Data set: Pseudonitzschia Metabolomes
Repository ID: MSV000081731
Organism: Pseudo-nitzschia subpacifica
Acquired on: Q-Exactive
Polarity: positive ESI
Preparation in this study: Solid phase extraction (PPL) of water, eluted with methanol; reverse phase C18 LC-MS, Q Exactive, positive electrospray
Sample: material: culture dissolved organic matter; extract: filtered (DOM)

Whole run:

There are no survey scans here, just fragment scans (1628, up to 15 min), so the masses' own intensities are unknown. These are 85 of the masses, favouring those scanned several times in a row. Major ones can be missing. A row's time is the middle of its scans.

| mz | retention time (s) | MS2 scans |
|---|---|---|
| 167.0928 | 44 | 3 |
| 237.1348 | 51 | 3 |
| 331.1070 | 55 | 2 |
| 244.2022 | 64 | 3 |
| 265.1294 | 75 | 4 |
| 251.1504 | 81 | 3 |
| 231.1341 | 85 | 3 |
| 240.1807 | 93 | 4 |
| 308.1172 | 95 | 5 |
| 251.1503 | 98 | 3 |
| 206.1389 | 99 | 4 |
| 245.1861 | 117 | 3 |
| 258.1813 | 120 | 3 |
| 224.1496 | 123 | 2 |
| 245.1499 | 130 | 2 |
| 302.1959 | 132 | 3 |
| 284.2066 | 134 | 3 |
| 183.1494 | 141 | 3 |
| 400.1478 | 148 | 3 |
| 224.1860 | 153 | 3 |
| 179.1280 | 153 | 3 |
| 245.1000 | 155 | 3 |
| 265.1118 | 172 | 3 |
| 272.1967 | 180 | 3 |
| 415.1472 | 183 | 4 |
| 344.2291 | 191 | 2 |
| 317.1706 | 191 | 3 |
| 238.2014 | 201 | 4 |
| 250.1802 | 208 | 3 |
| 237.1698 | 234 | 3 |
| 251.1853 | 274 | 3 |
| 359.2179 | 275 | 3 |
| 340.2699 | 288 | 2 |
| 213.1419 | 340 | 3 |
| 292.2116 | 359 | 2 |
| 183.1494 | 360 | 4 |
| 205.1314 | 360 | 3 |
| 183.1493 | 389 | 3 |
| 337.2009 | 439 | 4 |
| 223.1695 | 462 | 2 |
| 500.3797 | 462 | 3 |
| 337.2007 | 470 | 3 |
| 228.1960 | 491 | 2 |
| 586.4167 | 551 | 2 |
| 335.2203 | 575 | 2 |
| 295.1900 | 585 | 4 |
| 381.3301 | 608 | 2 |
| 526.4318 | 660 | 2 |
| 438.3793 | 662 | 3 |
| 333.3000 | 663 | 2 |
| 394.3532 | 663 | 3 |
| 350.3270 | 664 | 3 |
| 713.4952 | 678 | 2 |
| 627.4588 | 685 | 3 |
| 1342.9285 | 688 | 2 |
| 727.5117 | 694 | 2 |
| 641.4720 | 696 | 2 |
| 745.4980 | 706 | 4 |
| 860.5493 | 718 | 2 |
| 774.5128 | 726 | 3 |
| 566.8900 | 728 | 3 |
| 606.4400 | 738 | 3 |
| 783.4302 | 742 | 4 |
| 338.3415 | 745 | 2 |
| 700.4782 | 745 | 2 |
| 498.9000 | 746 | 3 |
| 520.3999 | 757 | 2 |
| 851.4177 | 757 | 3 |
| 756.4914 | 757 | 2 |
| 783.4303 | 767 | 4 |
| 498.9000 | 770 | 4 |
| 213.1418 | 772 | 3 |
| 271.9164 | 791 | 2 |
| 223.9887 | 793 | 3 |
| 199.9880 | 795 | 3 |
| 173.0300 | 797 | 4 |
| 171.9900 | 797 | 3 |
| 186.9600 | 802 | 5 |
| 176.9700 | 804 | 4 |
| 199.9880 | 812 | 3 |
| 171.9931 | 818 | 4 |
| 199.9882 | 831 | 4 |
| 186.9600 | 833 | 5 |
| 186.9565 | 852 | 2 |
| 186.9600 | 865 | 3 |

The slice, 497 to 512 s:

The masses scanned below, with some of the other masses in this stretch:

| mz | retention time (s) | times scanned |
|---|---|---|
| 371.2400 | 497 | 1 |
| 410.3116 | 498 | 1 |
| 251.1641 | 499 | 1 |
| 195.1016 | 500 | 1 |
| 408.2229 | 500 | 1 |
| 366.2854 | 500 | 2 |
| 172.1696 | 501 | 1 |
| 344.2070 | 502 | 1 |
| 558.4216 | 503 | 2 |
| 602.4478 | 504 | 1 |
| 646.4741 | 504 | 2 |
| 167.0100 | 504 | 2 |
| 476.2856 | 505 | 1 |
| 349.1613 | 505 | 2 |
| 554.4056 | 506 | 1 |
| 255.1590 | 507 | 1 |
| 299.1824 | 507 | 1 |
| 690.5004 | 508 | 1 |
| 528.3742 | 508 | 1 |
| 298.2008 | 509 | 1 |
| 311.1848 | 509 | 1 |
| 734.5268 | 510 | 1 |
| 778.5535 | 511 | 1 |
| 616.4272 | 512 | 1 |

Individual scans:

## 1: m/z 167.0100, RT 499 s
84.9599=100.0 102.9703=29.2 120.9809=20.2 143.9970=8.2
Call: Probably not a sample metabolite as such: calcium adduct ion, CaC3H8N2O2Na+. (p = 0.86)

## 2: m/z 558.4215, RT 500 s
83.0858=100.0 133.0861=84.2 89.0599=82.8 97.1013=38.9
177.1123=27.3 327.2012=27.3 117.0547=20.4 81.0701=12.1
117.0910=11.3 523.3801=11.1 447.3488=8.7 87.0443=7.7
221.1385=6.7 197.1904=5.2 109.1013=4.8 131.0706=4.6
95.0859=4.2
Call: C27H60NO10+; most likely C27H56O10 as [M+NH4]+. No structure assigned. (p = 0.92). Likely class: Organooxygen compounds.
Candidates for C27H56O10 [M+NH4]+, with the chance of each: 9% OCCCCCCCCCCCOCCOCCOCCOCCOCCOCCOCCOCCO (in silico); 6% CCCCCCCCCC(O)COCCOCCOCCOCCOCCOCCOCCOCCO; 85% none of these
Peaks: 81.0701 C6H9+; 83.0858 C6H11+; 87.0443 C4H7O2+; 89.0599 C4H9O2+; 95.0859 C7H11+; 97.1013 C7H13+; 109.1013 C8H13+; 117.0547 C5H9O3+; 117.0910 C6H13O2+; 131.0706 C6H11O3+; 133.0861 C6H13O3+; 177.1123 C8H17O4+; 197.1904 C13H25O+; 221.1385 C10H21O5+; 327.2012 C14H31O8+

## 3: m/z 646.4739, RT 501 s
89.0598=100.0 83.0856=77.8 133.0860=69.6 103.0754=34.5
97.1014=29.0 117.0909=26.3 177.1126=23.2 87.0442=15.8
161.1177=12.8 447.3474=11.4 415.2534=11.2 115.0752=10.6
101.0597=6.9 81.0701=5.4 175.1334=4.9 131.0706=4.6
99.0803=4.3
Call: Tentatively CCCCCCCCCOCCOCCOCCOCCOCCOCCOCCOCCOCCOCCOCCO or a related isomer (C31H64O12, [M+NH4]+). (p = 0.51). Likely class: Organooxygen compounds.
Peaks: 81.0701 C6H9+; 83.0856 C6H11+; 87.0442 C4H7O2+; 89.0598 C4H9O2+; 97.1014 C7H13+; 99.0803 C6H11O+; 101.0597 C5H9O2+; 103.0754 C5H11O2+; 115.0752 C6H11O2+; 117.0909 C6H13O2+; 131.0706 C6H11O3+; 133.0860 C6H13O3+; 161.1177 C8H17O3+; 175.1334 C9H19O3+; 177.1126 C8H17O4+; 415.2534 C18H39O10+

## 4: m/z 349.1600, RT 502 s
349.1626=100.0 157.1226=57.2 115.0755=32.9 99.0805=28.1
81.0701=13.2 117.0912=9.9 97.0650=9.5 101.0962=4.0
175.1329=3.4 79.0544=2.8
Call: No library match. Tentative formulas, best first: C14H25N2O8+ 0.32. Small ions: 157.1226 C9H17O2+, 117.0912 C6H13O2+, 115.0755 C6H11O2+, 101.0962 C6H13O+, 99.0805 C6H11O+, 97.0650 C6H9O+, 81.0701 C6H9+.

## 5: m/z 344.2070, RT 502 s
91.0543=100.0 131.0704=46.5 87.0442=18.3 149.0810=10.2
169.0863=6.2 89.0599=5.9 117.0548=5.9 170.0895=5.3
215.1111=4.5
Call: C17H30NO6+; most likely C17H26O6 as [M+NH4]+. No structure assigned. (p = 0.99). Likely class: Benzene and substituted derivatives.
Candidates for C17H26O6 [M+NH4]+, with the chance of each: 40% COC(=O)CCOCCOCCOCCOCc1ccccc1; 60% none of these
Peaks: 87.0442 C4H7O2+; 89.0599 C4H9O2+; 91.0543 C7H7+; 117.0548 C5H9O3+; 131.0704 C6H11O3+; 149.0810 C6H13O4+; 169.0863 C9H13O3+

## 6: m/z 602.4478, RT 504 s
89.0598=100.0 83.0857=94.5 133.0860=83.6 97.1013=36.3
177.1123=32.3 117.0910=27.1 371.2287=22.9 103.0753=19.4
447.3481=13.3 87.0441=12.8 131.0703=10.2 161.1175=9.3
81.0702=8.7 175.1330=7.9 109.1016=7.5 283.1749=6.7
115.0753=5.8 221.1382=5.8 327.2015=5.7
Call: C29H64NO11+; most likely C29H60O11 as [M+NH4]+. No structure assigned. (p = 0.96).
Candidates for C29H60O11 [M+NH4]+, with the chance of each: 6% CCCCCCCCCCCCC(OO)OCCOCCOCCOCCOCCOCCOCCOCCO; 5% OCCCCCCCCCCCOCCOCCOCCOCCOCCOCCOCCOCCOCCO (in silico); 5% CCCCCCCCCC(O)COCCOCCOCCOCCOCCOCCOCCOCCOCCO; 84% none of these
Peaks: 81.0702 C6H9+; 83.0857 C6H11+; 87.0441 C4H7O2+; 89.0598 C4H9O2+; 97.1013 C7H13+; 103.0753 C5H11O2+; 109.1016 C8H13+; 115.0753 C6H11O2+; 117.0910 C6H13O2+; 131.0703 C6H11O3+; 133.0860 C6H13O3+; 161.1175 C8H17O3+; 175.1330 C9H19O3+; 177.1123 C8H17O4+; 221.1382 C10H21O5+; 283.1749 C12H27O7+; 327.2015 C14H31O8+; 371.2287 C16H35O9+

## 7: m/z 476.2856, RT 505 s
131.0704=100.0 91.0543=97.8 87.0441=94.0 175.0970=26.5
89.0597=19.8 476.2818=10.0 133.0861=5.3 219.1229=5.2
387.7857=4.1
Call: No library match. Tentative formulas, best first: C23H42NO9+ 0.88. If right, neutral C23H38O9, [M+NH4]+. Assuming C23H42NO9+: fragments: 219.1229 C10H19O5+, 175.0970 C8H15O4+, 133.0861 C6H13O3+, 131.0704 C6H11O3+, 91.0543 C7H7+, 89.0597 C4H9O2+, 87.0441 C4H7O2+.

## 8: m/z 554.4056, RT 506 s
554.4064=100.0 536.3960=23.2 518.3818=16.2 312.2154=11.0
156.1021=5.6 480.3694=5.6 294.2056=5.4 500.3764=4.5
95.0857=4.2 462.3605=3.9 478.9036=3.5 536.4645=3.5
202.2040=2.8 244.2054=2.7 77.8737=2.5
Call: Composition C31H56NO7+; not identified further.

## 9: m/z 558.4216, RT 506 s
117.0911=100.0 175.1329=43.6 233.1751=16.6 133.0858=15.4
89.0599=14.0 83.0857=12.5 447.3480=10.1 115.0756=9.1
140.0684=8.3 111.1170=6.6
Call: Tentatively PPG (9), CC(O)COC(C)COC(C)COC(C)COC(C)COC(C)COC(C)COC(C)COC(C)CO or a related isomer (C27H56O10, [M+NH4]+). (p = 0.60).
Candidates for C27H56O10 [M+NH4]+, with the chance of each: 36% PPG (9), CC(O)COC(C)COC(C)COC(C)COC(C)COC(C)COC(C)COC(C)COC(C)CO; 64% none of these
Peaks: 83.0857 C6H11+; 89.0599 C4H9O2+; 111.1170 C8H15+; 115.0756 C6H11O2+; 117.0911 C6H13O2+; 133.0858 C6H13O3+; 175.1329 C9H19O3+; 233.1751 C12H25O4+

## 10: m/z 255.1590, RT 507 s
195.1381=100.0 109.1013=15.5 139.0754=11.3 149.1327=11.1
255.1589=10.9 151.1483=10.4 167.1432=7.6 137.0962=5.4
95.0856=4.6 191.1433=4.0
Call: Composition C14H23O4+; not identified further. (p = 0.99).
Peaks: 95.0856 C7H11+; 109.1013 C8H13+; 137.0962 C9H13O+; 139.0754 C8H11O2+; 149.1327 C11H17+; 151.1483 C11H19+; 167.1432 C11H19O+ (C3H4O3 lost); 191.1433 C13H19O+ (CH2O2 + H2O lost); 195.1381 C12H19O2+ (C2H4O2 lost); 255.1589 C14H23O4+ precursor

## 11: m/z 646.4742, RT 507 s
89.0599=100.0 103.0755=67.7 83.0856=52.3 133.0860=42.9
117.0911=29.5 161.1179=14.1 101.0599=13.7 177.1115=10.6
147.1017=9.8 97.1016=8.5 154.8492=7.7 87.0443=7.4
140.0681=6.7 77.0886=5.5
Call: Tentatively CCCCCCCCCOCCOCCOCCOCCOCCOCCOCCOCCOCCOCCOCCO or a related isomer (C31H64O12, [M+NH4]+). (p = 0.51). Likely class: Organooxygen compounds.
Peaks: 83.0856 C6H11+; 87.0443 C4H7O2+; 89.0599 C4H9O2+; 97.1016 C7H13+; 101.0599 C5H9O2+; 103.0755 C5H11O2+; 117.0911 C6H13O2+; 133.0860 C6H13O3+; 147.1017 C7H15O3+; 161.1179 C8H17O3+; 177.1115 C8H17O4+

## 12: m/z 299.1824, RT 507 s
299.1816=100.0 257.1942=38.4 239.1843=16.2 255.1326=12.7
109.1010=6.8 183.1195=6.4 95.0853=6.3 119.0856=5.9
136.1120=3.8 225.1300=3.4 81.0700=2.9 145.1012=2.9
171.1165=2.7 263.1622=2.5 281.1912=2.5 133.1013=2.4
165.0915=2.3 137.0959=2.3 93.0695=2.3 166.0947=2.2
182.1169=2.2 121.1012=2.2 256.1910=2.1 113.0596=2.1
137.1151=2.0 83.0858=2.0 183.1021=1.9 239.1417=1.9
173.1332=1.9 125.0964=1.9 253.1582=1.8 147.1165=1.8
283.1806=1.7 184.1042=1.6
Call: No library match. Formula: undetermined. Small ions: 171.1165 C13H15+, 145.1012 C11H13+, 136.1120 C9H14N+, 133.1013 C10H13+, 121.1012 C9H13+, 119.0856 C9H11+, 109.1010 C8H13+, 95.0853 C7H11+, 93.0695 C7H9+, 83.0858 C6H11+, 81.0700 C6H9+.

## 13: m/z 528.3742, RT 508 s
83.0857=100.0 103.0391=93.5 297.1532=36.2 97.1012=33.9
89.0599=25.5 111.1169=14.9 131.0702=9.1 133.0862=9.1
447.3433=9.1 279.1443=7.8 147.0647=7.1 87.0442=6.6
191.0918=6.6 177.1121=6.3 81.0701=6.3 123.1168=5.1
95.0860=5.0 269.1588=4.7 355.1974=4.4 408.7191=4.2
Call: Best ion formula, uncertain: C25H54NO10+. (p = 0.59).
Candidates for C25H50O10 [M+NH4]+, with the chance of each: 8% CCCCCCCCCOCCOCCOCCOCCOCCOCCOCCOCC(=O)O; 4% O=C(CCCCCCCCCCCCCCC(OCC(O)CO)OCC(O)CO)OCC(O)CO; 88% none of these
Peaks: 81.0701 C6H9+; 83.0857 C6H11+; 87.0442 C4H7O2+; 89.0599 C4H9O2+; 95.0860 C7H11+; 97.1012 C7H13+; 103.0391 C4H7O3+; 111.1169 C8H15+; 123.1168 C9H15+; 131.0702 C6H11O3+; 133.0862 C6H13O3+; 147.0647 C6H11O4+; 177.1121 C8H17O4+; 191.0918 C8H15O5+; 269.1588 C11H25O7+; 279.1443 C12H23O7+; 355.1974 C15H31O9+

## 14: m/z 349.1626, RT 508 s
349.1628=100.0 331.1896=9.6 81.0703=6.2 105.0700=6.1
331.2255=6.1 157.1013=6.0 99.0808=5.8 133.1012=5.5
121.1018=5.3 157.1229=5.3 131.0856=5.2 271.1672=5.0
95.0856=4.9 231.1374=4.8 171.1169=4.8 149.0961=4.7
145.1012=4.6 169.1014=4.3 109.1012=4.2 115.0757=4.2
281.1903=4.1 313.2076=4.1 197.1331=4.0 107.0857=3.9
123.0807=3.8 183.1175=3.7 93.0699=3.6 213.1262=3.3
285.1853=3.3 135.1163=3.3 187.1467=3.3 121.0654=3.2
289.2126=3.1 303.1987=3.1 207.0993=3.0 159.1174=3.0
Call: Comes out with scan 5, and together they fit one molecule, C17H26O6, as [M+NH4]+ there and [M+Na]+ here. The ion is then C17H26NaO6+.
Peaks: 81.0703 C6H9+; 93.0699 C7H9+; 95.0856 C7H11+; 99.0808 C6H11O+; 105.0700 C8H9+; 107.0857 C8H11+; 109.1012 C8H13+; 115.0757 C6H11O2+; 121.0654 C8H9O+; 121.1018 C9H13+; 123.0807 C8H11O+; 131.0856 C10H11+; 133.1012 C10H13+; 135.1163 C10H15+; 145.1012 C11H13+; 149.0961 C10H13O+; 157.1013 C12H13+; 157.1229 C9H17O2+; 159.1174 C12H15+; 169.1014 C13H13+; 171.1169 C13H15+; 183.1175 C14H15+; 197.1331 C15H17+; 207.0993 C10H16NaO3+; 213.1262 C13H18NaO+; 231.1374 C15H19O2+; 271.1672 C16H24NaO2+ (CH2O4 lost); 349.1628 C17H26NaO6+ precursor

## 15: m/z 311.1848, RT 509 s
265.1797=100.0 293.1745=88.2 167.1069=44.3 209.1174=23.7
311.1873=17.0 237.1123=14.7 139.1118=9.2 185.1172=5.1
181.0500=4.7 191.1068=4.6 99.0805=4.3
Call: C17H27O5+; most likely C17H26O5 as [M+H]+. No structure assigned. (p = 0.85).
Peaks: 99.0805 C6H11O+; 139.1118 C9H15O+; 167.1069 C10H15O2+; 181.0500 C9H9O4+; 185.1172 C10H17O3+; 191.1068 C12H15O2+; 209.1174 C12H17O3+; 237.1123 C13H17O4+ (C4H10O lost); 265.1797 C16H25O3+ (CH2O2 lost); 293.1745 C17H25O4+ (H2O lost); 311.1873 C17H27O5+ precursor

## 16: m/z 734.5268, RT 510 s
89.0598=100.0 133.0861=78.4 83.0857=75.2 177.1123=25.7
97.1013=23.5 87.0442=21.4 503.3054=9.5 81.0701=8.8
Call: C35H76NO14+; most likely C35H72O14 as [M+NH4]+. No structure assigned. (p = 0.87).
Peaks: 81.0701 C6H9+; 83.0857 C6H11+; 87.0442 C4H7O2+; 89.0598 C4H9O2+; 97.1013 C7H13+; 133.0861 C6H13O3+; 177.1123 C8H17O4+; 503.3054 C22H47O12+

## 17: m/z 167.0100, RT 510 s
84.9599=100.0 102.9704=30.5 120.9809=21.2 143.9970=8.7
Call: Probably not a sample metabolite as such: calcium adduct ion, CaC3H8N2O2Na+. (p = 0.86)

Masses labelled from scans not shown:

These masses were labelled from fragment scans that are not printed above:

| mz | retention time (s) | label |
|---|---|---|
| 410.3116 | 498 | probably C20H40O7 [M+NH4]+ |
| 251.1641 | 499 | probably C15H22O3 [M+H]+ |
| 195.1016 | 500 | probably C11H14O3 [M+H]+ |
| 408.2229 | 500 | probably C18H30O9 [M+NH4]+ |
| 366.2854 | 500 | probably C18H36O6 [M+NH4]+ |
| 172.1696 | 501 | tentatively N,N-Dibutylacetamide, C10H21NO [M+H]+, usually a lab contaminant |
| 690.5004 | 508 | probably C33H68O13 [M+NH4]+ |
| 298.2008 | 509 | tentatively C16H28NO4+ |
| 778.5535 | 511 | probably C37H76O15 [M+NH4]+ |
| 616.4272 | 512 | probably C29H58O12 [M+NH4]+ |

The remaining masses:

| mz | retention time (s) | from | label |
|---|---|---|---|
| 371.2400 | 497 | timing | probably [M+Na]+ of the molecule that gives 366.2854 (C18H36O6) |
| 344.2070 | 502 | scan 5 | probably C17H26O6 [M+NH4]+ |
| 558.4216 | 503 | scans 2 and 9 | tentatively PPG (9) or an isomer, C27H56O10 [M+NH4]+, usually a lab contaminant |
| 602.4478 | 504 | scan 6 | probably C29H60O11 [M+NH4]+ |
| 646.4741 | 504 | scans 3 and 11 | tentatively CCCCCCCCCOCCOCCOCCOCCOCCOCCOCCOCCOCCOCCOCCO or an isomer, C31H64O12 [M+NH4]+, usually a lab contaminant |
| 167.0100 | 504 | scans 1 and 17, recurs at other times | probably a calcium adduct ion (perhaps background, or a peak's tail) |
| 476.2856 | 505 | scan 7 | unlabelled |
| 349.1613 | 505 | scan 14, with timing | probably [M+Na]+ of the molecule that gives 344.2070 (C17H26O6) |
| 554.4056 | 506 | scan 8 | probably C31H56NO7+ |
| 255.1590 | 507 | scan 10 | C14H23O4+ |
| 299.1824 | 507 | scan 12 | unlabelled |
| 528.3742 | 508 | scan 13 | tentatively C25H54NO10+ |
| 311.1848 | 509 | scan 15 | probably C17H26O5 [M+H]+ |
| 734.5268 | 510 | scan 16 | probably C35H72O14 [M+NH4]+ |

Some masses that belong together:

- At 500 s, 2 masses probably come from one molecule, C18H36O6: 366.2854 [M+NH4]+ and 371.2400 [M+Na]+.
- At 502 s, 2 masses probably come from one molecule, C17H26O6: 344.2070 [M+NH4]+ and 349.1613 [M+Na]+.